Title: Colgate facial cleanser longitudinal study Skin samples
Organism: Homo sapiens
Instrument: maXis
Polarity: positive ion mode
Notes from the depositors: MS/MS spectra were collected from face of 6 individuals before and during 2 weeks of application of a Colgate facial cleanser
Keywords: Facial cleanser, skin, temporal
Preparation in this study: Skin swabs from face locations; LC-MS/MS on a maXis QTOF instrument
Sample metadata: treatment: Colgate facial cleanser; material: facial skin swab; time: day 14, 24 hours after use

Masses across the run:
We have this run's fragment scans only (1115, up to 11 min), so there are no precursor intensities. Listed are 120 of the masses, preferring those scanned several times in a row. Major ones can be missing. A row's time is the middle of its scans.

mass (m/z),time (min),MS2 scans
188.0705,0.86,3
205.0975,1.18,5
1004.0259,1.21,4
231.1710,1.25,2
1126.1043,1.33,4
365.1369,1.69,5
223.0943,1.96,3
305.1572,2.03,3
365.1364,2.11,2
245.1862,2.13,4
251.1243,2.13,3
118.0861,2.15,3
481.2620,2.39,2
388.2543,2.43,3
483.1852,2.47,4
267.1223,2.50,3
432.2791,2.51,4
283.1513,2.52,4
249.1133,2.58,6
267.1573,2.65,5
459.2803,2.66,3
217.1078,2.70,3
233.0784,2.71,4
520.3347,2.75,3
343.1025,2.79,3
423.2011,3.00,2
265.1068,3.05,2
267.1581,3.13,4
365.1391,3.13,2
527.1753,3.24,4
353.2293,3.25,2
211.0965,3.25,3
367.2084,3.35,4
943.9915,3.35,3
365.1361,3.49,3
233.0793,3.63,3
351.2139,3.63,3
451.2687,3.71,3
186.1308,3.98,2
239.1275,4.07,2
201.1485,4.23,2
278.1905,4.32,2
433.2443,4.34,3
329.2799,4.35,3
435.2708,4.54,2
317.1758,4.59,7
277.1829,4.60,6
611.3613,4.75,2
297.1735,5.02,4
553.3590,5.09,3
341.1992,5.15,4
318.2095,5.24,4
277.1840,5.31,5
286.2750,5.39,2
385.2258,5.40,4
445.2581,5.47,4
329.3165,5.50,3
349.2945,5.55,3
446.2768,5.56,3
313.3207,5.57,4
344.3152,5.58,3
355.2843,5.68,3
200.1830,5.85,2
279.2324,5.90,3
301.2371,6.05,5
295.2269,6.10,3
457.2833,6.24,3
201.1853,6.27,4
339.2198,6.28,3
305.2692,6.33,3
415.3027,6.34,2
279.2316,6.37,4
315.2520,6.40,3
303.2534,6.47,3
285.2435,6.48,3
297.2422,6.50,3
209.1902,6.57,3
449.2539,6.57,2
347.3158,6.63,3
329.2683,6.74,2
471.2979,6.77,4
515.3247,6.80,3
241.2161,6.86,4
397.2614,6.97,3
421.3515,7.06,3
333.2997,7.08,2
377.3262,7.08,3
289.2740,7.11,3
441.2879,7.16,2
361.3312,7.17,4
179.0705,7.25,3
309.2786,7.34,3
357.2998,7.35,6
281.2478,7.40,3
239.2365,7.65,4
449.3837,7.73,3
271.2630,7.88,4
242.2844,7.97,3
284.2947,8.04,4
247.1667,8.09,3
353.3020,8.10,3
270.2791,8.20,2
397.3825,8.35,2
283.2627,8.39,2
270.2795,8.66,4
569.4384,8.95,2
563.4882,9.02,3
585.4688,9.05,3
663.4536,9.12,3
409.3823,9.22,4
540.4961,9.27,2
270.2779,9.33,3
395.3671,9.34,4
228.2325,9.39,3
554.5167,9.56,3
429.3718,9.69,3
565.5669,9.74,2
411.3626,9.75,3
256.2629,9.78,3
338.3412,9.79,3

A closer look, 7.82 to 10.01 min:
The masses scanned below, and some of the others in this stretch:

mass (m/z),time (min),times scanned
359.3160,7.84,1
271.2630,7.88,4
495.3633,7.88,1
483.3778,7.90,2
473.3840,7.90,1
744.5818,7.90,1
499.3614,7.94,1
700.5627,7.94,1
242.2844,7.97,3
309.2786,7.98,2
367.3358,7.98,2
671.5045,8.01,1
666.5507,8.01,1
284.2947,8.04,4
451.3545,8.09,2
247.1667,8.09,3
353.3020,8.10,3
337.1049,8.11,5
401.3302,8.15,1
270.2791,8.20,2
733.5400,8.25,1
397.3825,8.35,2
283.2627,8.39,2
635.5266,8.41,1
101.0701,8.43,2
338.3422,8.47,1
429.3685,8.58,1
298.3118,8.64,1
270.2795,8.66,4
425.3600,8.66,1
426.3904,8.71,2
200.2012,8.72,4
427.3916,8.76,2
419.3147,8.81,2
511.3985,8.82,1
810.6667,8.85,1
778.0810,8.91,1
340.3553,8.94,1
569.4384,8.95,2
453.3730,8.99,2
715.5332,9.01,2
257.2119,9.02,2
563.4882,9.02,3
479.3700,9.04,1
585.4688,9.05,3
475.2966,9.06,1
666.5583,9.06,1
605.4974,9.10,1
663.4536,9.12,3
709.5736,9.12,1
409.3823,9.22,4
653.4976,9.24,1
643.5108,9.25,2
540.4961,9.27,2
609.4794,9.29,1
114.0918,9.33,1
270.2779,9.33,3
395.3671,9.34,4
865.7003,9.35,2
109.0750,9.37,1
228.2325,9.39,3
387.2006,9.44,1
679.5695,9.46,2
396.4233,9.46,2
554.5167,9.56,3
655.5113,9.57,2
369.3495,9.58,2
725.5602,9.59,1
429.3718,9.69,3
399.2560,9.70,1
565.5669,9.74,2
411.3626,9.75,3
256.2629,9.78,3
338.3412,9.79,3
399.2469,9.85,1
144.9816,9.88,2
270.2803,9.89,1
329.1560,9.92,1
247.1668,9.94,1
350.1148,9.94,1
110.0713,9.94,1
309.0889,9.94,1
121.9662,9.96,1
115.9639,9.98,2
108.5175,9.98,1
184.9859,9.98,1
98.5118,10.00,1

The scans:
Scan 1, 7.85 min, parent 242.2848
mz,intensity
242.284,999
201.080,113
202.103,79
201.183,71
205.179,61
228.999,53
Best ion formula, uncertain: C16H36N+.

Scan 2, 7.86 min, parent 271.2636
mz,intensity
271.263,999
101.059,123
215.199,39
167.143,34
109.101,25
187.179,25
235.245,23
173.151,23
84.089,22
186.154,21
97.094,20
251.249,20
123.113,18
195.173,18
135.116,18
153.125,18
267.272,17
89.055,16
Best ion formula, uncertain: C17H35O2+.

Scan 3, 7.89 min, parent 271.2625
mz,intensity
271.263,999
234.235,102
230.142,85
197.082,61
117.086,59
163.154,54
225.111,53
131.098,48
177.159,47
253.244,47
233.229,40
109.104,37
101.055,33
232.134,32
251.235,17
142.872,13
Best ion formula, uncertain: C17H35O2+.

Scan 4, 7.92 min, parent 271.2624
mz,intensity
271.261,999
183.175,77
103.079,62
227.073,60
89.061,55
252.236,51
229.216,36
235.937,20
Best ion formula, uncertain: C17H35O2+.

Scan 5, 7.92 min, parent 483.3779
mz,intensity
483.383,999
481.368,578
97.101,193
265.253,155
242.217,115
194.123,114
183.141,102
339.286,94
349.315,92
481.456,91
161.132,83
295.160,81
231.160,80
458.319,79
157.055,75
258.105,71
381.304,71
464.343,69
Best ion formula, uncertain: C30H52NaO3+. This scan alone may not settle the call.

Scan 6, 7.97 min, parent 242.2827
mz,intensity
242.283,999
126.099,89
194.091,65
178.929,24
Best ion formula, uncertain: C16H36N+.

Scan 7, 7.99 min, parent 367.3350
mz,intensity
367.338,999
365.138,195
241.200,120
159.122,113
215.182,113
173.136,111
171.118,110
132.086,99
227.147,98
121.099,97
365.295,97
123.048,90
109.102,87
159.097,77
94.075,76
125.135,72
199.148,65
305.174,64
Ion formula C27H43+; adduct and structure open. This scan alone may not settle the call.

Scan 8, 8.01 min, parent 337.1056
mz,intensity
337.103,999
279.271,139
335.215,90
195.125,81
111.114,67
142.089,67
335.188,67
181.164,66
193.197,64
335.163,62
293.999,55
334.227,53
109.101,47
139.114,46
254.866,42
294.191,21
Best ion formula, uncertain: C18H18NaO5+. This scan alone may not settle the call.

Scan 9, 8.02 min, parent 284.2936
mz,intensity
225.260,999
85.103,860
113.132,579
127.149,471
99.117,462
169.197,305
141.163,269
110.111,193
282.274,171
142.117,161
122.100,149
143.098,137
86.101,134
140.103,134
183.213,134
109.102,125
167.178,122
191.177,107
Best ion formula, uncertain: C18H38NO+.

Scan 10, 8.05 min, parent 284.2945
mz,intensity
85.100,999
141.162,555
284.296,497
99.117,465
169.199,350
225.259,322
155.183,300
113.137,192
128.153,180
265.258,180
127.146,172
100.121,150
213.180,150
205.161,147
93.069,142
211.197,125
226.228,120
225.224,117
Ion formula C18H38NO+; adduct and structure open. This scan alone may not settle the call.

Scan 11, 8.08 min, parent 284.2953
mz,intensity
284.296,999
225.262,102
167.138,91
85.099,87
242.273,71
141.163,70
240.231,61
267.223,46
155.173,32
C18H38NO+; most likely C18H37NO as [M+H]+. No structure assigned.

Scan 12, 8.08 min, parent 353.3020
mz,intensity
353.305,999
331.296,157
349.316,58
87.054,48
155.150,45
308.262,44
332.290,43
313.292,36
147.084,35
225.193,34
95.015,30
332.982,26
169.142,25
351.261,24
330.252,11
Best ion formula, uncertain: C22H41O3+. This scan alone may not settle the call.

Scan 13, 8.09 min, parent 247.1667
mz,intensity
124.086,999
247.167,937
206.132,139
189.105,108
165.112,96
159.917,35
Best ion formula, uncertain: C12H19N6+.
Peak formulas, by exact mass: 124.086 = C6H10N3+ (C6H9N3 lost) | 165.112 = C8H13N4+ (C4H6N2 lost) | 247.167 = C12H19N6+ (precursor)

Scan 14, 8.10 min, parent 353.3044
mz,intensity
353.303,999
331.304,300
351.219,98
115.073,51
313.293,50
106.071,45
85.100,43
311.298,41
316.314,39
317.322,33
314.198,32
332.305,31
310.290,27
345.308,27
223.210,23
Best ion formula, uncertain: C22H41O3+. This scan alone may not settle the call.

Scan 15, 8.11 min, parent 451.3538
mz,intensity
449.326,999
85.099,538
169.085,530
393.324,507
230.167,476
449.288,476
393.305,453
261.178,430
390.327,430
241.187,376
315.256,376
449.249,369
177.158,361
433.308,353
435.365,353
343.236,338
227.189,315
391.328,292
Best ion formula, uncertain: C31H47O2+. This scan alone may not settle the call. Some main peaks are unassigned, so the spectrum may be mixed.

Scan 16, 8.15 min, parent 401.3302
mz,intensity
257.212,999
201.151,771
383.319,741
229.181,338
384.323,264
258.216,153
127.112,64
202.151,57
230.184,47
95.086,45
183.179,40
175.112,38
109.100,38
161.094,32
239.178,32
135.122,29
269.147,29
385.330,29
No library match. No confident formula. Mass differences fit H2O to 383.319. By mass alone: 127.112 C8H15O+.

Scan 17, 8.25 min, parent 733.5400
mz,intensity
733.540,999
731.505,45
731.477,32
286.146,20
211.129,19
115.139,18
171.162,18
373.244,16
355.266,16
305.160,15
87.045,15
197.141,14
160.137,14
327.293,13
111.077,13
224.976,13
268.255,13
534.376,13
Best ion formula, uncertain: C38H78NaO11+. This ion alone may not settle the call.

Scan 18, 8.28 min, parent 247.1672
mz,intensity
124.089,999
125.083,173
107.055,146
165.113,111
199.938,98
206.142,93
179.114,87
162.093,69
Possibly a dimer of the ion at 124.089. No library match. Candidate ion formulas, none certain: C16H23O2+ 0.15.

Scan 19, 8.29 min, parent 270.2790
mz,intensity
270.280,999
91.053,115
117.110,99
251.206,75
Ion formula C17H36NO+; adduct and structure open. This scan alone may not settle the call.

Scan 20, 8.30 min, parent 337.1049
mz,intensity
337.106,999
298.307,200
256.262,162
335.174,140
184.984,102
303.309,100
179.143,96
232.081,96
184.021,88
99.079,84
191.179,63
Best ion formula, uncertain: C18H18NaO5+. This scan alone may not settle the call.

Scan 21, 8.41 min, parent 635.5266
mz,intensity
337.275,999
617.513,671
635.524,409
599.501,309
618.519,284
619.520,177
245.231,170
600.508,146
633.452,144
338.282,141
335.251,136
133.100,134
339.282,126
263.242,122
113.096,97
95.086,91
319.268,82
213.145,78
C39H71O6+; most likely C39H70O6 as [M+H]+. No structure assigned.
Peak formulas, by exact mass: 95.086 = C7H11+ | 113.096 = C7H13O+ | 133.100 = C10H13+ | 337.275 = C21H37O3+ | 599.501 = C39H67O4+ (2 H2O lost) | 617.513 = C39H69O5+ (H2O lost) | 635.524 = C39H71O6+ (precursor)

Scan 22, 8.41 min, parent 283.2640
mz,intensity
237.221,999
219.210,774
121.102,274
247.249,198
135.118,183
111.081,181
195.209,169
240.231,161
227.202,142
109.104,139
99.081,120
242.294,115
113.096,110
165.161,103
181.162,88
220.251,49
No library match. Candidate ion formulas, none certain: C18H35O2+ 0.63. Top candidate: [M+H]+ of C18H34O2. Assuming C18H35O2+: fragments: 237.221 C16H29O+, 227.202 C14H27O2+, 219.210 C16H27+, 195.209 C14H27+, 113.096 C7H13O+, 111.081 C7H11O+, 99.081 C6H11O+. Mass differences fit C2H6O to 237.221, C4H8 to 227.202.

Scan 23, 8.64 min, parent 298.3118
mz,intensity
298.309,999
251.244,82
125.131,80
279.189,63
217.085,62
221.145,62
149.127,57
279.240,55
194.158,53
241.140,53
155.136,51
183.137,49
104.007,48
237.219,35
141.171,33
Best ion formula, uncertain: C19H40NO+. This scan alone may not settle the call.

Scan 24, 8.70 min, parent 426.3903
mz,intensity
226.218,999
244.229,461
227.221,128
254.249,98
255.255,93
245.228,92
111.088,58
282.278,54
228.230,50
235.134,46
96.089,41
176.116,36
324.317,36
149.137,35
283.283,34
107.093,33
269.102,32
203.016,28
Best ion formula, uncertain: C26H52NO3+. This scan alone may not settle the call.
Peak formulas, by exact mass: 226.218 = C14H28NO+ | 228.230 = C14H30NO+ (C12H22O2 lost) | 254.249 = C16H32NO+ (C10H20O2 lost) | 282.278 = C18H36NO+ (C8H16O2 lost)

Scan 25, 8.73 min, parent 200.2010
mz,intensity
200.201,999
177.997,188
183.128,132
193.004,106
Ion formula C12H26NO+; adduct and structure open.

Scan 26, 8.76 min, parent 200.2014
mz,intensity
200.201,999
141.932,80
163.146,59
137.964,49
Best ion formula, uncertain: C12H26NO+.

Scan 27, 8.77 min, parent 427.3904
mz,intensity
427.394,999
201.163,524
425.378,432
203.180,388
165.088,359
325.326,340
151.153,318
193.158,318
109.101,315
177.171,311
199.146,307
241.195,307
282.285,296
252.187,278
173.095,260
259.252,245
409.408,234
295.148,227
Ion formula C30H51O+; adduct and structure open. This scan alone may not settle the call. Some main peaks are unassigned, so the spectrum may be mixed.

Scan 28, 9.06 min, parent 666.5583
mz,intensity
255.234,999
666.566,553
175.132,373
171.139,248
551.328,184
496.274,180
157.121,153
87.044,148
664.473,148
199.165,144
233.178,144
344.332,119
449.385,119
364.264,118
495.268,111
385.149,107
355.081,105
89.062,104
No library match. No confident formula. By mass alone: 171.139 C10H19O2+, 87.044 C4H7O2+.

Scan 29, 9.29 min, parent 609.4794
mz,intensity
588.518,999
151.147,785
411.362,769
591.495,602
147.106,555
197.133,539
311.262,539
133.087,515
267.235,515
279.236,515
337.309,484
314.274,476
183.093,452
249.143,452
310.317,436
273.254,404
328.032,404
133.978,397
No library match. No confident formula.

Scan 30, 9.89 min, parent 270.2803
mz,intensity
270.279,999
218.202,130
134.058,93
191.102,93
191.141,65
Best ion formula, uncertain: C17H36NO+. This scan alone may not settle the call.

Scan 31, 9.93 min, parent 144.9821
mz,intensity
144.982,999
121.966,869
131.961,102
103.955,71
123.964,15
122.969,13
Reads as inorganic or metal-containing ion.

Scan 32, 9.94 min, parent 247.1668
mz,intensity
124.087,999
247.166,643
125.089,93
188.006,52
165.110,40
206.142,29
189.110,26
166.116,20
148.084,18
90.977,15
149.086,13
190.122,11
Ion formula C12H19N6+; adduct and structure open. This scan alone may not settle the call.
Peak formulas, by exact mass: 124.087 = C6H10N3+ (C6H9N3 lost) | 247.166 = C12H19N6+ (precursor)

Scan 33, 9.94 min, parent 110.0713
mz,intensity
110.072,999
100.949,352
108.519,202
Ion formula C5H8N3+; adduct and structure open. This scan alone may not settle the call.

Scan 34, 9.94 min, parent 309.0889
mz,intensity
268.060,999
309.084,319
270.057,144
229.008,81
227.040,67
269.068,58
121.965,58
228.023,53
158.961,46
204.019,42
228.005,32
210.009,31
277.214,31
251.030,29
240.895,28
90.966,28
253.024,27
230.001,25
Best ion formula, uncertain: C17H14ClN4+. This scan alone may not settle the call. Some main peaks are unassigned, so the spectrum may be mixed.

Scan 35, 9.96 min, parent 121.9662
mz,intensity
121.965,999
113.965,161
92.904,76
Reads as inorganic or metal-containing ion. This scan alone may not settle the call.

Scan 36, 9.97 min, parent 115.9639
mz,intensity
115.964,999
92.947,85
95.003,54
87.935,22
Reads as inorganic or metal-containing ion. This scan alone may not settle the call.

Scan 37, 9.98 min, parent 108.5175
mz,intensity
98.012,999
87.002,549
Reads as inorganic or metal-containing ion. This scan alone may not settle the call.

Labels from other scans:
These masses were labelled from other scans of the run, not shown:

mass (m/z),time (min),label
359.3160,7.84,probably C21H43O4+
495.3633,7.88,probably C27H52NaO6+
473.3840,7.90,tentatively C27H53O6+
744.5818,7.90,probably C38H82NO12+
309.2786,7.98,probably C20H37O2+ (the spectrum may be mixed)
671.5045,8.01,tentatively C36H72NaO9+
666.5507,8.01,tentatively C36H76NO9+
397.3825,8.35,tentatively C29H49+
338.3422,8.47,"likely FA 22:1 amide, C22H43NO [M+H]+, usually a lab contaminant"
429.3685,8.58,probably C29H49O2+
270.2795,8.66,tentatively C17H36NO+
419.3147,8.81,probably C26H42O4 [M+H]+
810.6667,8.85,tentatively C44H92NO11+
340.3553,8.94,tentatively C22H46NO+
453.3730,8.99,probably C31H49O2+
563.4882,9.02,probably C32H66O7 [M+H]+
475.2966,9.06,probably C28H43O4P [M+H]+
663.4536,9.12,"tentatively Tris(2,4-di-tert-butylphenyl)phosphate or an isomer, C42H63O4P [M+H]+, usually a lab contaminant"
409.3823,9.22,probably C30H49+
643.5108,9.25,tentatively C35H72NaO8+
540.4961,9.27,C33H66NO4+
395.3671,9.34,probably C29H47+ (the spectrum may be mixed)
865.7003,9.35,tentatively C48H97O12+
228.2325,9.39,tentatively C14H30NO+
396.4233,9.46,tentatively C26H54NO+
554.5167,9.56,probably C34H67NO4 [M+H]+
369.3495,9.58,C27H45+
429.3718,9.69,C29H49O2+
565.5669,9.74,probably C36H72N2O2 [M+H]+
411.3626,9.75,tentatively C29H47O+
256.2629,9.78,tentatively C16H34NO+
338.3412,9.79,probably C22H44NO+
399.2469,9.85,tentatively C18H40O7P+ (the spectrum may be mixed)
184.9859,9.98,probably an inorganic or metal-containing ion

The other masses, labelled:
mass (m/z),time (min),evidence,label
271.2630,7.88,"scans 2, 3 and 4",tentatively C17H35O2+
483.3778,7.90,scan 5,tentatively C30H52NaO3+
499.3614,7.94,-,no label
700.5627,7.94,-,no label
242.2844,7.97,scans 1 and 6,tentatively C16H36N+
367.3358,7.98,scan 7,probably C27H43+
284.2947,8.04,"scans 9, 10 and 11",probably C18H37NO [M+H]+
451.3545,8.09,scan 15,tentatively C31H47O2+ (the spectrum may be mixed)
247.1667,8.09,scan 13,tentatively C12H19N6+
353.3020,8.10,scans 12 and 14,tentatively C22H41O3+
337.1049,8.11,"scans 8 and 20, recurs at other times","tentatively C18H18NaO5+ (perhaps background, or a peak's tail)"
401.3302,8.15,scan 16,no label
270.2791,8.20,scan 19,probably C17H36NO+
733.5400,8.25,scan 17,tentatively C38H78NaO11+
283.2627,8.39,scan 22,no label
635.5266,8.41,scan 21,probably C39H70O6 [M+H]+
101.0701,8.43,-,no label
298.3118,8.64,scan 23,tentatively C19H40NO+
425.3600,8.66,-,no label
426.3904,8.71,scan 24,tentatively C26H52NO3+
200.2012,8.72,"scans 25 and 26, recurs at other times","probably C12H26NO+ (perhaps background, or a peak's tail)"
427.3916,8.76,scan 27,probably C30H51O+ (the spectrum may be mixed)
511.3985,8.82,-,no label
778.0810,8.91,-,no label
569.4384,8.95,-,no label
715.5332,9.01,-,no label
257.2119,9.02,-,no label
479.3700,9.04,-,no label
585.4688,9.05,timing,probably [M+Na]+ of the molecule that gives 563.4882 (C32H66O7)
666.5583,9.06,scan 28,no label
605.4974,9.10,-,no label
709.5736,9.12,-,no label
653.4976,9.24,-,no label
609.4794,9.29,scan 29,no label
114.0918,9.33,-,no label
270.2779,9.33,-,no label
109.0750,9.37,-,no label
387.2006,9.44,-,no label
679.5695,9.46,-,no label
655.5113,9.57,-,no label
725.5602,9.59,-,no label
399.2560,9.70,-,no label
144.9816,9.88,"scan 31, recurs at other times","probably an inorganic or metal-containing ion (perhaps background, or a peak's tail)"
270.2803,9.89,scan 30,tentatively C17H36NO+
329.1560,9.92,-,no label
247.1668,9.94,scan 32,probably C12H19N6+
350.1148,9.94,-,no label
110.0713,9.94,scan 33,probably C5H8N3+
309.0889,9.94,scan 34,tentatively C17H14ClN4+ (the spectrum may be mixed)
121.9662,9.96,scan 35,probably an inorganic or metal-containing ion
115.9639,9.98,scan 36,probably an inorganic or metal-containing ion
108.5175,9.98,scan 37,probably an inorganic or metal-containing ion
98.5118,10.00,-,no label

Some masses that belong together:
- At 9.02 min, 2 masses probably come from one molecule, C32H66O7: 563.4882 [M+H]+ and 585.4688 [M+Na]+.